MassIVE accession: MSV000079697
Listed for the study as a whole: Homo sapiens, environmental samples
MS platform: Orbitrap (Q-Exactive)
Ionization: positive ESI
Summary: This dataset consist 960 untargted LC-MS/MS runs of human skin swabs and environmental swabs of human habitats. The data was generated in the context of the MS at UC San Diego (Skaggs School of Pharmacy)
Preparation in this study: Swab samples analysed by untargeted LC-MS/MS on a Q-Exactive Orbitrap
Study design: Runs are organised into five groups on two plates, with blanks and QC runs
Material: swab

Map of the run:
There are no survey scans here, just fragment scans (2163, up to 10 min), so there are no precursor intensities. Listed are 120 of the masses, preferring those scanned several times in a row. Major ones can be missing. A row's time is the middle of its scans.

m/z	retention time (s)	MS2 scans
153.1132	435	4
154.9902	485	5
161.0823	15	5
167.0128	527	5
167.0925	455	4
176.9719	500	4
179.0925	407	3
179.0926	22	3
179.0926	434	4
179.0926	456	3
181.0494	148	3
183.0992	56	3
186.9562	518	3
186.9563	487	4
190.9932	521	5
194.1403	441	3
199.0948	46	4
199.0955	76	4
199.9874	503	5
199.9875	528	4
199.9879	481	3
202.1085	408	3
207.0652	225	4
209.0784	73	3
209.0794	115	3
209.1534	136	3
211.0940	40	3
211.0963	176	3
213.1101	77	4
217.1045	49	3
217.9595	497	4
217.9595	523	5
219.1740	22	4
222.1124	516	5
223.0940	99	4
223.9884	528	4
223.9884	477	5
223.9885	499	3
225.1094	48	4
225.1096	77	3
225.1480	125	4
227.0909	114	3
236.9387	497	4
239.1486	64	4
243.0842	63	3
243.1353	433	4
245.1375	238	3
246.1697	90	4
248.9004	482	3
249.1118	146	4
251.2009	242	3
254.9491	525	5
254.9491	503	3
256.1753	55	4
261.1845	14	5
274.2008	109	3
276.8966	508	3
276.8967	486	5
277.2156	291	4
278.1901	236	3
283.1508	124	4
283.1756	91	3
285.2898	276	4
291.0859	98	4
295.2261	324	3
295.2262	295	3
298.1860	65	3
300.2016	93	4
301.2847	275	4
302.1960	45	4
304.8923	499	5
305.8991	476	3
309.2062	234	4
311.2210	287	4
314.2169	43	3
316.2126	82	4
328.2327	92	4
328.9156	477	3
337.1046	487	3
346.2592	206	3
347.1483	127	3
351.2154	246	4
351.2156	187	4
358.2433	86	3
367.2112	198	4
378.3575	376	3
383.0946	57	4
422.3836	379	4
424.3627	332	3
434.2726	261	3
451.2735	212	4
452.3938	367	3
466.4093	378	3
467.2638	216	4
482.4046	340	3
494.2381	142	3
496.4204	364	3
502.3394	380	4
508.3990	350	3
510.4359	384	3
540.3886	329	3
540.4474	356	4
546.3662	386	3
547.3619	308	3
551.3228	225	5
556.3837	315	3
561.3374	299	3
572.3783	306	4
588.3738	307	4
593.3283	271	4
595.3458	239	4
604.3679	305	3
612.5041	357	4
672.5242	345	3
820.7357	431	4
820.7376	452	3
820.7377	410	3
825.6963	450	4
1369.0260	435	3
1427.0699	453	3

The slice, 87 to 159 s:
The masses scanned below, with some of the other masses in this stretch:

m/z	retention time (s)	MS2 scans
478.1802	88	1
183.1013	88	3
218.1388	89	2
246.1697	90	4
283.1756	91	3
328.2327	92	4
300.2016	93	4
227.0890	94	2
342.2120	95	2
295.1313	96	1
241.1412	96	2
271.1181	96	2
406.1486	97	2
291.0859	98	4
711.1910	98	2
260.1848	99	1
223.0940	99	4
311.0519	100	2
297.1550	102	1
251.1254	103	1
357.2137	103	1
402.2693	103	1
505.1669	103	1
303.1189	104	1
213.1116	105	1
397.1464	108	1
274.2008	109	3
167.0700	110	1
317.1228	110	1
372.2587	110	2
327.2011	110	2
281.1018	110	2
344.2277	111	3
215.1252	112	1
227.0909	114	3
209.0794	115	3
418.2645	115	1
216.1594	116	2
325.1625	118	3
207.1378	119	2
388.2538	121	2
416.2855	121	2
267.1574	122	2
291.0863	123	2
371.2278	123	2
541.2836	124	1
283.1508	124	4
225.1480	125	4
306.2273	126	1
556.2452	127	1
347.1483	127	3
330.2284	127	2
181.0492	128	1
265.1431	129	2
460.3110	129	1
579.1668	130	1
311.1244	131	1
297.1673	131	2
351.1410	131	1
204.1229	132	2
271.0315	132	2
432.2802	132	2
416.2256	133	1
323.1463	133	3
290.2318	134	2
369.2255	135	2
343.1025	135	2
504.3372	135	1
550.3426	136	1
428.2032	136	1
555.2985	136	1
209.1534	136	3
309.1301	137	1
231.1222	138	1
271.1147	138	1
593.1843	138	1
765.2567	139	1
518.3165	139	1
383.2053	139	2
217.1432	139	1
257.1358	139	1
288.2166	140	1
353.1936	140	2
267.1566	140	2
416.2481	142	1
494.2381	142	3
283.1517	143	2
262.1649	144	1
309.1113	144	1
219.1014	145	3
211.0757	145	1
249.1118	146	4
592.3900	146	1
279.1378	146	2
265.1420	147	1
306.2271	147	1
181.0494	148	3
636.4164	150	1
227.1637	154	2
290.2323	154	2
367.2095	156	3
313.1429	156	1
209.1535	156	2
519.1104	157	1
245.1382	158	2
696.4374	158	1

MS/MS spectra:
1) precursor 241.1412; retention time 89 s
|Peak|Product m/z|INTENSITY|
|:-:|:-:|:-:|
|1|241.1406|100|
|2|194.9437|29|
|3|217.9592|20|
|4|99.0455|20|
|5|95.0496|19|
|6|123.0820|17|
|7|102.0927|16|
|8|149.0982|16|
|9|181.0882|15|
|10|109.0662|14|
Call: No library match. Formula: undetermined.

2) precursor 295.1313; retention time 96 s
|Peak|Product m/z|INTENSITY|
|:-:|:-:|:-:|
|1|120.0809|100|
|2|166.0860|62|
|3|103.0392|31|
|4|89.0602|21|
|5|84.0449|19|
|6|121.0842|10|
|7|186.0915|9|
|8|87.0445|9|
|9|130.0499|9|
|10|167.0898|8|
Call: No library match. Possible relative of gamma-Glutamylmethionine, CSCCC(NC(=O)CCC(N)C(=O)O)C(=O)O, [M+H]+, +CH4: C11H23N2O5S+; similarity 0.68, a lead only. Ranked ion formulas (unconfirmed): C11H23N2O5S+ 0.32. Fragments with one fitting formula: 130.0499 C5H8NO3+, 120.0809 C8H10N+, 103.0392 C4H7O3+, 89.0602 C4H9O2+, 87.0445 C4H7O2+, 84.0449 C4H6NO+.

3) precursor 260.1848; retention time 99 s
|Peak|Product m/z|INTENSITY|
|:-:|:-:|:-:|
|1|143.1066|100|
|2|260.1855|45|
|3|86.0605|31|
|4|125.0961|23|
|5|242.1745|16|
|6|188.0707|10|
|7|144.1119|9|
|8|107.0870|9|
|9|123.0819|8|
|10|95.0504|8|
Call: Composition C13H26NO4+; not identified further. This scan alone may not settle the call.
Assigned peaks: 125.0961: C8H13O+; 143.1066: C8H15O2+; 242.1745: C13H24NO3+ loss of H2O; 260.1855: C13H26NO4+ precursor

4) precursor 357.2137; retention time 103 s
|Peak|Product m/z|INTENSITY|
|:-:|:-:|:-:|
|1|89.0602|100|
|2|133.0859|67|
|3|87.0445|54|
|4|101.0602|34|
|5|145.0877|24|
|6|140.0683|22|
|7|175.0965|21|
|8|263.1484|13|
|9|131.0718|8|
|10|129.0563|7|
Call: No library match. Formula: undetermined. Fragments with one fitting formula: 133.0859 C6H13O3+, 101.0602 C5H9O2+, 89.0602 C4H9O2+, 87.0445 C4H7O2+.

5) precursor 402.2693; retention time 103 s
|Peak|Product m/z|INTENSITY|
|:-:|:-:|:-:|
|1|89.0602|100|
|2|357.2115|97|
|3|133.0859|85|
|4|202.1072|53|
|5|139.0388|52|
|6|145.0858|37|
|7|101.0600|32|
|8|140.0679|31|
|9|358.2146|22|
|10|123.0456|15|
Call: Best ion formula, uncertain: C17H40NO9+.
Assigned peaks: 89.0602: C4H9O2+; 101.0600: C5H9O2+; 133.0859: C6H13O3+; 139.0388: C7H7O3+; 145.0858: C7H13O3+; 202.1072: C9H16NO4+; 357.2115: C15H33O9+ loss of C2H7N

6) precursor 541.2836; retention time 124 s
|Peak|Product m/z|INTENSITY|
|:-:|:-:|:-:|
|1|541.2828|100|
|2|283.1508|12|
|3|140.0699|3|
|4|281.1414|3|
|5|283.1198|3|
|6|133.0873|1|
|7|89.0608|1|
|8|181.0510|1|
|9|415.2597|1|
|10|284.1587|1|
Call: Best ion formula, uncertain: C22H46NaO13+. This ion alone may not settle the call.
Assigned peaks: 89.0608: C4H9O2+; 541.2828: C22H46NaO13+ precursor

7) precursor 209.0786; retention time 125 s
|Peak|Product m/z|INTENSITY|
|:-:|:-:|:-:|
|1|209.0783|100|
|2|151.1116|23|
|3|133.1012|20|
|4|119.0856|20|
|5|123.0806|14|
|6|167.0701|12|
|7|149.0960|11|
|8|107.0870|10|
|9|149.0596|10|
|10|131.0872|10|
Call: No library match. Formula: undetermined. Fragments with one fitting formula: 123.0806 C8H11O+.

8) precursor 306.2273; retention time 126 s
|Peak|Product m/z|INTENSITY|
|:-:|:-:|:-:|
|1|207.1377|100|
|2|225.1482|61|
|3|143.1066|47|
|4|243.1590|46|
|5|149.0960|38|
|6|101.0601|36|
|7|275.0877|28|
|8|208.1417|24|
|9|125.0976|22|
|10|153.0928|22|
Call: Likely formula C15H28O5 ([M+NH4]+, ion C15H32NO5+). This scan alone may not settle the call.
Assigned peaks: 101.0601: C5H9O2+; 143.1066: C8H15O2+; 149.0960: C10H13O+; 207.1377: C13H19O2+; 225.1482: C13H21O3+; 243.1590: C13H23O4+

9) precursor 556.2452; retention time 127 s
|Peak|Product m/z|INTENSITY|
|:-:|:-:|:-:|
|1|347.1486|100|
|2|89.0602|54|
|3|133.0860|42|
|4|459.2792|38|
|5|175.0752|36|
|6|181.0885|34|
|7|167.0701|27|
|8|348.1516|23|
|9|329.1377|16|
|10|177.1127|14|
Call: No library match. Formula: undetermined. Fragments with one fitting formula: 133.0860 C6H13O3+, 89.0602 C4H9O2+.

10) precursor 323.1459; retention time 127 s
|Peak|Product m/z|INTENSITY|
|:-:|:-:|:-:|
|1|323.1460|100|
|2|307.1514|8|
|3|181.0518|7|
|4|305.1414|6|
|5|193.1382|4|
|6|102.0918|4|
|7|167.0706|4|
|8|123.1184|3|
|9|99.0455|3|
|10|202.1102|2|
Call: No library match. Formula: undetermined. Fragments with one fitting formula: 102.0918 C5H12NO+.

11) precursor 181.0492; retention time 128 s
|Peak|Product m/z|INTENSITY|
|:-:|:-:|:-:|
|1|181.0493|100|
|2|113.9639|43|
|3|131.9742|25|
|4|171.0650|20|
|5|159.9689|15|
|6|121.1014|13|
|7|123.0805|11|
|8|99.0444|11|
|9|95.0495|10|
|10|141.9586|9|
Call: Composition C9H9O4+; not identified further.

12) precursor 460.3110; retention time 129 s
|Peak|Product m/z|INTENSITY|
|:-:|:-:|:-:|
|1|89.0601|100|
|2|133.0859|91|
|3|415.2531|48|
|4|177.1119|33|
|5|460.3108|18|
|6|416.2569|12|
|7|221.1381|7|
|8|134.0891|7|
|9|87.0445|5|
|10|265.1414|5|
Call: [M+NH4]+ of C20H42O10; best candidate, uncertain: PEG-10EO, CCOCCOCCOCCOCCOCCOCCOCCOCCOCCO. Likely class: Organooxygen compounds.
Assigned peaks: 87.0445: C4H7O2+; 89.0601: C4H9O2+; 133.0859: C6H13O3+; 177.1119: C8H17O4+; 221.1381: C10H21O5+; 415.2531: C18H39O10+ loss of C2H7N; 460.3108: C20H46NO10+ precursor
Candidates for C20H42O10 [M+NH4]+, with the chance of each: 0.55 PEG-10EO, CCOCCOCCOCCOCCOCCOCCOCCOCCOCCO; 0.45 not listed

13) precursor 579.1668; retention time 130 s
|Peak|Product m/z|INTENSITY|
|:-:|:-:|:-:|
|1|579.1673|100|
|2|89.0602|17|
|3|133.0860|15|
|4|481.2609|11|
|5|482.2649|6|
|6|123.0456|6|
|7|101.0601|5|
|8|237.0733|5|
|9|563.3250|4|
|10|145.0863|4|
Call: Likely formula C25H32O14 ([M+Na]+, ion C25H32NaO14+). Likely class: Tannins. This ion alone may not settle the call.
Assigned peaks: 89.0602: C4H9O2+; 101.0601: C5H9O2+; 133.0860: C6H13O3+; 145.0863: C7H13O3+; 237.0733: C10H14NaO5+; 579.1673: C25H32NaO14+ precursor

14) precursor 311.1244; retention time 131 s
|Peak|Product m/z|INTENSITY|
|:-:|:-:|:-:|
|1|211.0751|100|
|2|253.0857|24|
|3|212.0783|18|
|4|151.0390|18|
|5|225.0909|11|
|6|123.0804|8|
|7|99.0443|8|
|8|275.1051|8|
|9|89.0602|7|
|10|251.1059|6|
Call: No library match. Formula: undetermined. Fragments with one fitting formula: 99.0443 C5H7O2+, 89.0602 C4H9O2+.

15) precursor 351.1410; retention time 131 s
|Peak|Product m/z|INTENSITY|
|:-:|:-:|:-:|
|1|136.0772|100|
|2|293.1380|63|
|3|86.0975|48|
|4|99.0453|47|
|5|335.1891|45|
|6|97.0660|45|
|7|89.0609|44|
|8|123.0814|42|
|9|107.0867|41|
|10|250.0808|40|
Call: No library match. Formula: undetermined.

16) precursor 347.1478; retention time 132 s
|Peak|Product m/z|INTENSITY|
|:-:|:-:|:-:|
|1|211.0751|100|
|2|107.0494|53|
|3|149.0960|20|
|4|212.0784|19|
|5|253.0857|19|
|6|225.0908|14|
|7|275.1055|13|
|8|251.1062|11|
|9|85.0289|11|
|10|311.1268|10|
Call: [M+H]+ of C19H22O6; a weak lead is Oc1ccc2cc1-c1cc(ccc1O)CC(O)C(O)CC(O)C(O)C2 or something close to it.
Assigned peaks: 85.0289: C4H5O2+; 107.0494: C7H7O+; 149.0960: C10H13O+; 211.0751: C14H11O2+; 225.0908: C15H13O2+; 251.1062: C17H15O2+; 253.0857: C16H13O3+; 311.1268: C19H19O4+ loss of 2 H2O
Candidates for C19H22O6 [M+H]+, with the chance of each: 0.35 Oc1ccc2cc1-c1cc(ccc1O)CC(O)C(O)CC(O)C(O)C2; 0.10 Oc1ccc2cc1-c1cc(ccc1O)CC(O)C(O)C(O)CC(O)C2; 0.55 not listed

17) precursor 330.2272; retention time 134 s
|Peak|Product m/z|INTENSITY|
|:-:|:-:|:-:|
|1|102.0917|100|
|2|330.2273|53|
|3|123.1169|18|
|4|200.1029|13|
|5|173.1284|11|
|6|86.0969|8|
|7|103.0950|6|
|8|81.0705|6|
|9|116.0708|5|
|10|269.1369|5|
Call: Likely formula C17H31NO5 ([M+H]+, ion C17H32NO5+). Likely class: Fatty Acyls. This scan alone may not settle the call.
Assigned peaks: 81.0705: C6H9+; 86.0969: C5H12N+; 102.0917: C5H12NO+; 116.0708: C5H10NO2+; 123.1169: C9H15+; 330.2273: C17H32NO5+ precursor
Candidates for C17H31NO5 [M+H]+, with the chance of each: 0.16 CCOC(=O)CCC(=O)OC1CC(C)(C)N(CCO)C(C)(C)C1 (in silico); 0.03 CCOC(=O)CCC(=O)OC(C)N1C(C)(C)CC(O)CC1(C)C; 0.81 not listed

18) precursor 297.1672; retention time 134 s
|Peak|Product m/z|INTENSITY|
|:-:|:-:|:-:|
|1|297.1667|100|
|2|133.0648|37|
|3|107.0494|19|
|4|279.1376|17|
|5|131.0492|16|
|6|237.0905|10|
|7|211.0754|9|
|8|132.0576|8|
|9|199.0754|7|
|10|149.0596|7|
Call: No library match. Formula: undetermined.

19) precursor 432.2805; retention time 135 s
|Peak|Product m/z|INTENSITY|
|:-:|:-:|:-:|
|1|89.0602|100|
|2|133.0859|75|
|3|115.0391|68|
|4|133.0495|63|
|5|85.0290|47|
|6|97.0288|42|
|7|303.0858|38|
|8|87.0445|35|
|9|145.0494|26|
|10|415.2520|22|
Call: [M+NH4]+ of C18H38O10; best candidate, uncertain: Nonaethylene glycol, OCCOCCOCCOCCOCCOCCOCCOCCOCCO. Likely class: Organooxygen compounds.
Assigned peaks: 85.0290: C4H5O2+; 87.0445: C4H7O2+; 89.0602: C4H9O2+; 97.0288: C5H5O2+; 115.0391: C5H7O3+; 133.0495: C5H9O4+; 133.0859: C6H13O3+; 145.0494: C6H9O4+
Candidates for C18H38O10 [M+NH4]+, with the chance of each: 0.68 Nonaethylene glycol, OCCOCCOCCOCCOCCOCCOCCOCCOCCO; 0.32 not listed

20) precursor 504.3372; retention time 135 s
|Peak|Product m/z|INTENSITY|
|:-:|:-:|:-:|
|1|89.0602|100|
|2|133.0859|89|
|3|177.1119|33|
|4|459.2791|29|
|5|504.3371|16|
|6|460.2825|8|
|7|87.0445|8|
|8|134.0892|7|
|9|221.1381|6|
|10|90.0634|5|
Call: [M+NH4]+ of C22H46O11; best candidate, uncertain: CCOCCOCCOCCOCCOCCOCCOCCOCCOCCOCCO. Likely class: Organooxygen compounds.
Assigned peaks: 87.0445: C4H7O2+; 89.0602: C4H9O2+; 133.0859: C6H13O3+; 177.1119: C8H17O4+; 221.1381: C10H21O5+; 459.2791: C20H43O11+ loss of C2H7N; 504.3371: C22H50NO11+ precursor
Candidates for C22H46O11 [M+NH4]+, with the chance of each: 0.64 CCOCCOCCOCCOCCOCCOCCOCCOCCOCCOCCO; 0.03 OCCOCCOCCOCCOCCCCOCCOCCOCCOCCOCCO; 0.33 not listed

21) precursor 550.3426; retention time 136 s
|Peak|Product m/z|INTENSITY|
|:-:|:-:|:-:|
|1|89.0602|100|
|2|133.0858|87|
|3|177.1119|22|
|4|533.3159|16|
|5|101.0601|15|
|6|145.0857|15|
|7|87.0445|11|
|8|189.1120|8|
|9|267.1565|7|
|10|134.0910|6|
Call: [M+NH4]+ of C23H48O13; a weak lead is OCCOCCOCCOCC(COCCOCCO)(COCCOCCO)COCCOCCO or something close to it.
Assigned peaks: 87.0445: C4H7O2+; 89.0602: C4H9O2+; 101.0601: C5H9O2+; 133.0858: C6H13O3+; 145.0857: C7H13O3+; 177.1119: C8H17O4+; 189.1120: C9H17O4+; 533.3159: C23H49O13+ loss of NH3

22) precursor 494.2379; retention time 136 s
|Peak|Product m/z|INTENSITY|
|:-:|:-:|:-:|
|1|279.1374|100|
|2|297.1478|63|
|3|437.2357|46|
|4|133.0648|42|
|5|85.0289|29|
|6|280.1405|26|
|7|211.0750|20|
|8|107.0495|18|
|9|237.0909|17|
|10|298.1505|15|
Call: Likely formula C25H32O9 ([M+NH4]+, ion C25H36NO9+).
Assigned peaks: 85.0289: C4H5O2+; 107.0495: C7H7O+; 133.0648: C9H9O+; 211.0750: C14H11O2+; 237.0909: C16H13O2+; 297.1478: C19H21O3+

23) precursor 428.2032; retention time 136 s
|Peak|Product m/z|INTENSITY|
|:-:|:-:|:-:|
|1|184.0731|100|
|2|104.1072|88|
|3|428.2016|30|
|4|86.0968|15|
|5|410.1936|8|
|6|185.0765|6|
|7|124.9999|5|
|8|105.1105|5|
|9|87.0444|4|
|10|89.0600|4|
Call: Likely the lipid LPC 9:1;O2 (C17H34NO9P, [M+H]+).
Assigned peaks: 86.0968: C5H12N+; 87.0444: C4H7O2+; 89.0600: C4H9O2+; 104.1072: C5H14NO+; 124.9999: C2H6O4P+; 184.0731: C5H15NO4P+; 410.1936: C17H33NO8P+ loss of H2O; 428.2016: C17H35NO9P+ precursor

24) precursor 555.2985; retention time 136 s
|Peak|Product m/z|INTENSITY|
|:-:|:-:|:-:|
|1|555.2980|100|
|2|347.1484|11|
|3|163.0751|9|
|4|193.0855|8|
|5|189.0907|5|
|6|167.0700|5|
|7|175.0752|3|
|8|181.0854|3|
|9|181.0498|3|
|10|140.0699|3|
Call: Elutes with scan 21, and together they fit one molecule, C23H48O13, as [M+NH4]+ there and [M+Na]+ here. That would make the ion C23H48NaO13+.
Assigned peaks: 163.0751: C10H11O2+; 167.0700: C9H11O3+; 175.0752: C11H11O2+; 181.0498: C9H9O4+; 181.0854: C10H13O3+; 189.0907: C12H13O2+; 193.0855: C11H13O3+; 555.2980: C23H48NaO13+ precursor

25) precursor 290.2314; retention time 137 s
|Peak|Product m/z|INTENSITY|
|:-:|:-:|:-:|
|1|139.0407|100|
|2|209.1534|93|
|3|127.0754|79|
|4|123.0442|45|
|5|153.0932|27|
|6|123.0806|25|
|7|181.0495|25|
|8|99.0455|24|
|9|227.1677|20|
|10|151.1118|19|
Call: Best ion formula, uncertain: C15H32NO4+. This scan alone may not settle the call.

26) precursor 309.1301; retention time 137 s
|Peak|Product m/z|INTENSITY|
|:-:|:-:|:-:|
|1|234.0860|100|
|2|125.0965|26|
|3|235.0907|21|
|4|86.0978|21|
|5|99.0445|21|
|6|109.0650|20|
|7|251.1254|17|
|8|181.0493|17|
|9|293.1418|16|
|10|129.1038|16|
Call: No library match. Formula: undetermined. Fragments with one fitting formula: 125.0965 C8H13O+, 109.0650 C7H9O+, 99.0445 C5H7O2+.

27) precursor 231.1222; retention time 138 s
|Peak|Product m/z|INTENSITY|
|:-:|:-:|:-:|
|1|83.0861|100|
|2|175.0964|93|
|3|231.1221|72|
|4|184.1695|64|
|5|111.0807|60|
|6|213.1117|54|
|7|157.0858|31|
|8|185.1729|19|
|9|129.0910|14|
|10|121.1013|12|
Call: Likely formula C11H18O5 ([M+H]+, ion C11H19O5+).
Assigned peaks: 83.0861: C6H11+; 111.0807: C7H11O+; 121.1013: C9H13+; 129.0910: C7H13O2+; 157.0858: C8H13O3+ loss of C3H6O2; 175.0964: C8H15O4+ loss of C3H4O; 213.1117: C11H17O4+ loss of H2O; 231.1221: C11H19O5+ precursor
Candidates for C11H18O5 [M+H]+, with the chance of each: 0.23 8-(oxiran-2-ylmethoxy)-8-oxooctanoic acid, O=C(O)CCCCCCC(=O)OCC1CO1; 0.77 not listed

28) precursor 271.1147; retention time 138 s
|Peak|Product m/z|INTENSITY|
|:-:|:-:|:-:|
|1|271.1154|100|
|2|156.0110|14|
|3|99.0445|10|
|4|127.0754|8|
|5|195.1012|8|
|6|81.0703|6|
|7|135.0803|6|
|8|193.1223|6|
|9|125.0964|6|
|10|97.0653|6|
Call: Best ion formula, uncertain: C11H20NaO6+. This ion alone may not settle the call.

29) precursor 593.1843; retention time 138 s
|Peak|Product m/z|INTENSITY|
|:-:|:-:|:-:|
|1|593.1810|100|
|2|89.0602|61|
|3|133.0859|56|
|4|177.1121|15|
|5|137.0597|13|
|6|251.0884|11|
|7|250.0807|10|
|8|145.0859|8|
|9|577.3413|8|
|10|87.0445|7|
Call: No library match. Formula: undetermined. Fragments with one fitting formula: 145.0859 C7H13O3+, 89.0602 C4H9O2+, 87.0445 C4H7O2+.

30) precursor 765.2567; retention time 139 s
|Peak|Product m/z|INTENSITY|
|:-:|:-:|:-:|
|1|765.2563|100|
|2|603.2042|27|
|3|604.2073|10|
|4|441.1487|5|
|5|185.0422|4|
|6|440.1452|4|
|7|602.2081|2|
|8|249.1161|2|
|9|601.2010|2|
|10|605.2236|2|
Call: Likely Eleutheroside E, COc1cc(C2OCC3C(c4cc(OC)c(OC5OC(CO)C(O)C(O)C5O)c(OC)c4)OCC23)cc(OC)c1OC1OC(CO)C(O)C(O)C1O or a close isomer (C34H46O18, [M+Na]+). Likely class: Lignan glycosides.
Assigned peaks: 185.0422: C6H10NaO5+; 601.2010: C23H37O18+; 603.2042: C28H36NaO13+; 765.2563: C34H46NaO18+ precursor

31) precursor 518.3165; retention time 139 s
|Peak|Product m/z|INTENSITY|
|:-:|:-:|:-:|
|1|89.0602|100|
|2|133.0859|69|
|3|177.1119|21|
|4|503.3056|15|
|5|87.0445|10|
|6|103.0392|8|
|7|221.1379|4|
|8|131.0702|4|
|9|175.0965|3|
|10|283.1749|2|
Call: Likely formula C22H44O12 ([M+NH4]+, ion C22H48NO12+).
Assigned peaks: 87.0445: C4H7O2+; 89.0602: C4H9O2+; 103.0392: C4H7O3+; 133.0859: C6H13O3+; 177.1119: C8H17O4+; 221.1379: C10H21O5+
Candidates, with the chance of each: 0.23 COC(=O)CCOCCOCCOCCOCCOCCOCCOCCOCCOCCO as [M+NH4]+; 0.22 NOCCOCCOCCOCCOCCOCCOCCOCCOCCOCCOCCO as [M+H]+; 0.55 not listed

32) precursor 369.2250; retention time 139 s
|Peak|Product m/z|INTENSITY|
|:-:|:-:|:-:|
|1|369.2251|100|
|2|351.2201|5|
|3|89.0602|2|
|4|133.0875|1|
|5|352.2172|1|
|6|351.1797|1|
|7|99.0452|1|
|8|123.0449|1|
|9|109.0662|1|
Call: Composition C18H34NaO6+; not identified further. This scan alone may not settle the call.

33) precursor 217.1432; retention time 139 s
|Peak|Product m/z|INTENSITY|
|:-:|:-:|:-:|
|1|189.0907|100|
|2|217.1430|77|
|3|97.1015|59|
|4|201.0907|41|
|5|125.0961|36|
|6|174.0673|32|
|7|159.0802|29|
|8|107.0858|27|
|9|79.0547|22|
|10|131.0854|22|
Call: Likely formula C11H20O4 ([M+H]+, ion C11H21O4+).

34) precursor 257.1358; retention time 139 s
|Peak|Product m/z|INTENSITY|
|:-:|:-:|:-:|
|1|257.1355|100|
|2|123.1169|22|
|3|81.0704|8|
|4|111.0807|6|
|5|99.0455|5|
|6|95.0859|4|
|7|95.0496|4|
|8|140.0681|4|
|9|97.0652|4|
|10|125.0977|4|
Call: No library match. Formula: undetermined. Fragments with one fitting formula: 95.0859 C7H11+, 81.0704 C6H9+.

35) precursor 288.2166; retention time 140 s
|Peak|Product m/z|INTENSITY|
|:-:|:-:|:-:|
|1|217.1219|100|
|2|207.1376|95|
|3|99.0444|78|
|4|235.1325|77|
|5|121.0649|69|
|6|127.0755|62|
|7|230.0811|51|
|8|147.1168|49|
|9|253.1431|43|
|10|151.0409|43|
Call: Composition C15H30NO4+; not identified further. This scan alone may not settle the call.

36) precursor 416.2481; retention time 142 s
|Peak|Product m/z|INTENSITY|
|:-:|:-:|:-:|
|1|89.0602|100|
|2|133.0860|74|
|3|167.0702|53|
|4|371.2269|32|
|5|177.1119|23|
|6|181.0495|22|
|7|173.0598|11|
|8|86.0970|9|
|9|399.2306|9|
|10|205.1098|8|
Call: Likely formula C17H34O10 ([M+NH4]+, ion C17H38NO10+).
Assigned peaks: 89.0602: C4H9O2+; 133.0860: C6H13O3+; 167.0702: C9H11O3+; 173.0598: C11H9O2+; 177.1119: C8H17O4+; 181.0495: C9H9O4+; 371.2269: C16H35O9+ loss of CH3NO
Candidates for C17H34O10 [M+NH4]+, with the chance of each: 0.17 O=C(O)CCOCCOCCOCCOCCOCCOCCOCCO; 0.08 O=COCCOCCOCCOCCOCCOCCOCCOCCO (in silico); 0.75 not listed

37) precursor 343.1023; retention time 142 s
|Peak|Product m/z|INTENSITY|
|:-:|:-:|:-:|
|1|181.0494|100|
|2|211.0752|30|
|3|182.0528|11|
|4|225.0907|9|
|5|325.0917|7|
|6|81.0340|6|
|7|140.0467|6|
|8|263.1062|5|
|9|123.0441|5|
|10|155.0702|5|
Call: [M+H-H2O]+ of C15H20O10; a weak lead is COc1cc(C(=O)OCC2OC(O)C(O)C(O)C2O)cc(OC)c1O or something close to it.
Assigned peaks: 81.0340: C5H5O+; 123.0441: C7H7O2+; 155.0702: C8H11O3+; 181.0494: C9H9O4+; 211.0752: C14H11O2+; 325.0917: C15H17O8+ loss of H2O
Candidates for C15H20O10 [M+H-H2O]+, with the chance of each: 0.38 COc1cc(C(=O)OCC2OC(O)C(O)C(O)C2O)cc(OC)c1O; 0.06 Benzoic acid + 1O, 2MeO, O-Hex, COc1cc(C(=O)OC2OC(CO)C(O)C(O)C2O)cc(OC)c1O; 0.56 not listed

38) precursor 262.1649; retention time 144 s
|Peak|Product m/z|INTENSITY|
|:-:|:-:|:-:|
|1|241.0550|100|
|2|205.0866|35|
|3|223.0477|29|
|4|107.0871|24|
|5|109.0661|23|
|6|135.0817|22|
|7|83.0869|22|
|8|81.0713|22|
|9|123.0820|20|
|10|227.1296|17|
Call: Best ion formula, uncertain: C12H24NO5+. Some main peaks are unassigned, so the spectrum may be mixed.

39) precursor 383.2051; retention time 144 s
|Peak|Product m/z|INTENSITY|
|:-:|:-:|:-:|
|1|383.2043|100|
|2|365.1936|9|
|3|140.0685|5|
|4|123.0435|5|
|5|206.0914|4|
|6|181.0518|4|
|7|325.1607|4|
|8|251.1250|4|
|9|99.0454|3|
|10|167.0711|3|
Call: Best ion formula, uncertain: C18H32NaO7+. This scan alone may not settle the call.

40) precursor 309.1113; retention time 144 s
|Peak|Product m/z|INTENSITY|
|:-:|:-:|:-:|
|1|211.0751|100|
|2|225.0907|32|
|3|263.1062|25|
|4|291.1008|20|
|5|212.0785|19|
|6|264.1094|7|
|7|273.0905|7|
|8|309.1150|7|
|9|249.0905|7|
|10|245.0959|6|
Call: Likely formula C19H16O4 ([M+H]+, ion C19H17O4+).
Assigned peaks: 211.0751: C14H11O2+ loss of C5H6O2; 225.0907: C15H13O2+ loss of C4H4O2; 245.0959: C18H13O+ loss of CH2O2 + H2O; 249.0905: C17H13O2+ loss of C2H4O2; 263.1062: C18H15O2+ loss of CH2O2; 273.0905: C19H13O2+ loss of 2 H2O; 291.1008: C19H15O3+ loss of H2O; 309.1150: C19H17O4+ precursor
Candidates for C19H16O4 [M+H]+, with the chance of each: 0.13 O=C1C=Cc2ccc(O)c(c2)-c2cc(ccc2O)CCC(=O)C1 (in silico); 0.04 O=C1C=CC(=O)Cc2ccc(O)c(c2)-c2cc(ccc2O)CC1 (in silico); 0.83 not listed

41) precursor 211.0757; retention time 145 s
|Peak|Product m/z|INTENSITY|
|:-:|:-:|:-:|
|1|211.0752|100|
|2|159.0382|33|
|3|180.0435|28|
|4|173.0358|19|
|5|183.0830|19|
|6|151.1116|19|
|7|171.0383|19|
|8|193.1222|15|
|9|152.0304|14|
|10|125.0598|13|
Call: Best ion formula, uncertain: C14H11O2+. This scan alone may not settle the call. Some main peaks are unassigned, so the spectrum may be mixed.

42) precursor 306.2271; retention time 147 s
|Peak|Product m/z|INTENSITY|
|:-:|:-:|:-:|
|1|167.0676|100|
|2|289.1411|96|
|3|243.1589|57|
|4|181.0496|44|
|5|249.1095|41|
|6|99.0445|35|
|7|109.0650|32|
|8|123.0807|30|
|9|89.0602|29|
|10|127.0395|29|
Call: Best ion formula, uncertain: C15H32NO5+. This ion alone may not settle the call.

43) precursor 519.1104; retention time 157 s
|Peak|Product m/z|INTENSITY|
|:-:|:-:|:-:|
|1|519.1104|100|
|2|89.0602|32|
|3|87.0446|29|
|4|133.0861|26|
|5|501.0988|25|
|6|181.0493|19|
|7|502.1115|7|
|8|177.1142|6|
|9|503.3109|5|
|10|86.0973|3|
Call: [M+Na]+ of C22H24O13; a weak lead is COc1cc(C(=O)OCC2OC(Oc3cc(C(=O)O)ccc3O)C(O)C(O)C2O)cc(OC)c1O or something close to it. Likely class: Tannins.
Assigned peaks: 87.0446: C4H7O2+; 89.0602: C4H9O2+; 133.0861: C6H13O3+; 181.0493: C9H9O4+; 501.0988: C22H22NaO12+ loss of H2O; 519.1104: C22H24NaO13+ precursor

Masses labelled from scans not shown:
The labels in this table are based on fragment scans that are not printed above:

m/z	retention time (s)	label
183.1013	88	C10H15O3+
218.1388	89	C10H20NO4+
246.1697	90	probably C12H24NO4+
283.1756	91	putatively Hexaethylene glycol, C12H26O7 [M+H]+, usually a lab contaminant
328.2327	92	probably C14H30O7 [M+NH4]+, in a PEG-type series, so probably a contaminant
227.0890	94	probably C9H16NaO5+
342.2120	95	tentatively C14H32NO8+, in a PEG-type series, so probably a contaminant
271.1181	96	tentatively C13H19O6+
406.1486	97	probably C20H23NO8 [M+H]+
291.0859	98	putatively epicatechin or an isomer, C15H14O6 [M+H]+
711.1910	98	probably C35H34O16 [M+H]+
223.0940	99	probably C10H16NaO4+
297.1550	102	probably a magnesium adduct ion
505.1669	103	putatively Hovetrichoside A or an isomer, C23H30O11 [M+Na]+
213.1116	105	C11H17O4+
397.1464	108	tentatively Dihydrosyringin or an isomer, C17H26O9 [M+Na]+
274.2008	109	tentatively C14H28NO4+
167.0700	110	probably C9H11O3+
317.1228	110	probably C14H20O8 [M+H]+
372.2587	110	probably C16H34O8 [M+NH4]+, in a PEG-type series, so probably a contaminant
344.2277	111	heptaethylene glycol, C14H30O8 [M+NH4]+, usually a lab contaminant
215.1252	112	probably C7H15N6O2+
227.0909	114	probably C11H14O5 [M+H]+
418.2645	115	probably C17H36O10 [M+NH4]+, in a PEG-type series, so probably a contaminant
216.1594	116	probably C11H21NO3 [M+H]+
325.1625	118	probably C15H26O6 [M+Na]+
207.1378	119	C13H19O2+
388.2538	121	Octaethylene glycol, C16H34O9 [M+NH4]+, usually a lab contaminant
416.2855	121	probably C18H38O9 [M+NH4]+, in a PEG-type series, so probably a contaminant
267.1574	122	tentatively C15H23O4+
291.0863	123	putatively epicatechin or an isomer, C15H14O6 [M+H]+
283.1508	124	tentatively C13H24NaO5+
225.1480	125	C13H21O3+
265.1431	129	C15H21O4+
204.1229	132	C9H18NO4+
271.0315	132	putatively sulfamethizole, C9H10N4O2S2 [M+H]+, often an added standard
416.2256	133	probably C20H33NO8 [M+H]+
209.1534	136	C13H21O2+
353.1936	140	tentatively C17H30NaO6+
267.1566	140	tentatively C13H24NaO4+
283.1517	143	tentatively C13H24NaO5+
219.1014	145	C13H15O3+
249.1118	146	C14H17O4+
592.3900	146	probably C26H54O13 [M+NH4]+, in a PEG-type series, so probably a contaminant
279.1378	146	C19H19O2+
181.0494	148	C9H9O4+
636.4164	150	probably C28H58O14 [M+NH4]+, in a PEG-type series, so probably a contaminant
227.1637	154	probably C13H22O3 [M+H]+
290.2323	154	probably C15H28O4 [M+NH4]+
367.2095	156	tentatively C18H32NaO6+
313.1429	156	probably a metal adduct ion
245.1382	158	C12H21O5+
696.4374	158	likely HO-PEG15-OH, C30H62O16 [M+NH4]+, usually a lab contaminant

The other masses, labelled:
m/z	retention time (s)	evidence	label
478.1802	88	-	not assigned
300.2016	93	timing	probably [M+NH4]+ of the molecule that gives 283.1756 (putatively Hexaethylene glycol), usually a lab contaminant
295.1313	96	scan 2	not assigned
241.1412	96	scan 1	not assigned
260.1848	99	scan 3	probably C13H26NO4+
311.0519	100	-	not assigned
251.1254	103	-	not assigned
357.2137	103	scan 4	not assigned
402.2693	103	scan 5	tentatively C17H40NO9+, in a PEG-type series, so probably a contaminant
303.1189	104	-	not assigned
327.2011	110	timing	probably [M+H]+ of the molecule that gives 344.2277 (heptaethylene glycol), usually a lab contaminant
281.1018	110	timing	probably [M+H-2H2O]+ of the molecule that gives 317.1228 (C14H20O8)
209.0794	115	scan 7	not assigned
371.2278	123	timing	probably [M+H]+ of the molecule that gives 388.2538 (Octaethylene glycol), usually a lab contaminant
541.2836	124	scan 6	tentatively C22H46NaO13+
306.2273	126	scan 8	probably C15H28O5 [M+NH4]+
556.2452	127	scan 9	not assigned
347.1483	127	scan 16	tentatively Oc1ccc2cc1-c1cc(ccc1O)CC(O)C(O)CC(O)C(O)C2 or an isomer, C19H22O6 [M+H]+
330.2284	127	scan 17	probably C17H31NO5 [M+H]+
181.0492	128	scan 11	probably C9H9O4+
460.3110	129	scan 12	tentatively PEG-10EO, C20H42O10 [M+NH4]+, usually a lab contaminant
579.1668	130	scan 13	probably C25H32O14 [M+Na]+
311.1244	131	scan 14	not assigned
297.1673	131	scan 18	not assigned
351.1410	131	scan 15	not assigned
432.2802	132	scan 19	tentatively Nonaethylene glycol, C18H38O10 [M+NH4]+, usually a lab contaminant
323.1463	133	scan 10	not assigned
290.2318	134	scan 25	tentatively C15H32NO4+
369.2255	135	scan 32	probably C18H34NaO6+
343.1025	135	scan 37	tentatively COc1cc(C(=O)OCC2OC(O)C(O)C(O)C2O)cc(OC)c1O or an isomer, C15H20O10 [M+H-H2O]+
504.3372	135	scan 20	tentatively CCOCCOCCOCCOCCOCCOCCOCCOCCOCCOCCO, C22H46O11 [M+NH4]+, usually a lab contaminant
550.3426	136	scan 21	tentatively OCCOCCOCCOCC(COCCOCCO)(COCCOCCO)COCCOCCO or an isomer, C23H48O13 [M+NH4]+, usually a lab contaminant
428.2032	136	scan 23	likely LPC 9:1;O2, C17H34NO9P [M+H]+
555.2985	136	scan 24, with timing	probably [M+Na]+ of the molecule that gives 550.3426 (tentatively OCCOCCOCCOCC(COCCOCCO)(COCCOCCO)COCCOCCO or an isomer), usually a lab contaminant
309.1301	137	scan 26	not assigned
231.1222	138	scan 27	probably C11H18O5 [M+H]+
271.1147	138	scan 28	tentatively C11H20NaO6+
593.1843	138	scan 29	not assigned
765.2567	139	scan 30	likely Eleutheroside E or an isomer, C34H46O18 [M+Na]+
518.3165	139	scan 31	probably C22H44O12 [M+NH4]+, in a PEG-type series, so probably a contaminant
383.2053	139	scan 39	tentatively C18H32NaO7+
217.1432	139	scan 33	probably C11H20O4 [M+H]+
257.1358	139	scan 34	not assigned
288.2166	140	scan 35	probably C15H30NO4+
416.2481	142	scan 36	probably C17H34O10 [M+NH4]+
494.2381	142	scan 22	probably C25H32O9 [M+NH4]+
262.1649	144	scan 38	tentatively C12H24NO5+ (the spectrum may be mixed)
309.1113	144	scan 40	probably C19H16O4 [M+H]+
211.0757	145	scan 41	tentatively C14H11O2+ (the spectrum may be mixed)
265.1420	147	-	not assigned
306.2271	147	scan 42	tentatively C15H32NO5+
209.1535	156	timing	probably [M+H-H2O]+ of the molecule that gives 227.1637 (C13H22O3)
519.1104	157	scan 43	tentatively COc1cc(C(=O)OCC2OC(Oc3cc(C(=O)O)ccc3O)C(O)C(O)C2O)cc(OC)c1O or an isomer, C22H24O13 [M+Na]+

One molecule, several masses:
- At 91 s, 2 masses probably come from one molecule, putatively Hexaethylene glycol (C12H26O7), usually a lab contaminant: 283.1756 [M+H]+ and 300.2016 [M+NH4]+.
- At 110 s, 2 masses probably come from one molecule, C14H20O8: 317.1228 [M+H]+ and 281.1018 [M+H-2H2O]+.
- At 111 s, 2 masses probably come from one molecule, heptaethylene glycol (C14H30O8), usually a lab contaminant: 344.2277 [M+NH4]+ and 327.2011 [M+H]+.
- At 121 s, 2 masses probably come from one molecule, Octaethylene glycol (C16H34O9), usually a lab contaminant: 388.2538 [M+NH4]+ and 371.2278 [M+H]+.
- At 136 s, 2 masses probably come from one molecule, tentatively OCCOCCOCCOCC(COCCOCCO)(COCCOCCO)COCCOCCO or an isomer (C23H48O13), usually a lab contaminant: 550.3426 [M+NH4]+ and 555.2985 [M+Na]+.
- At 154 s, 2 masses probably come from one molecule, C13H22O3: 227.1637 [M+H]+ and 209.1535 [M+H-H2O]+.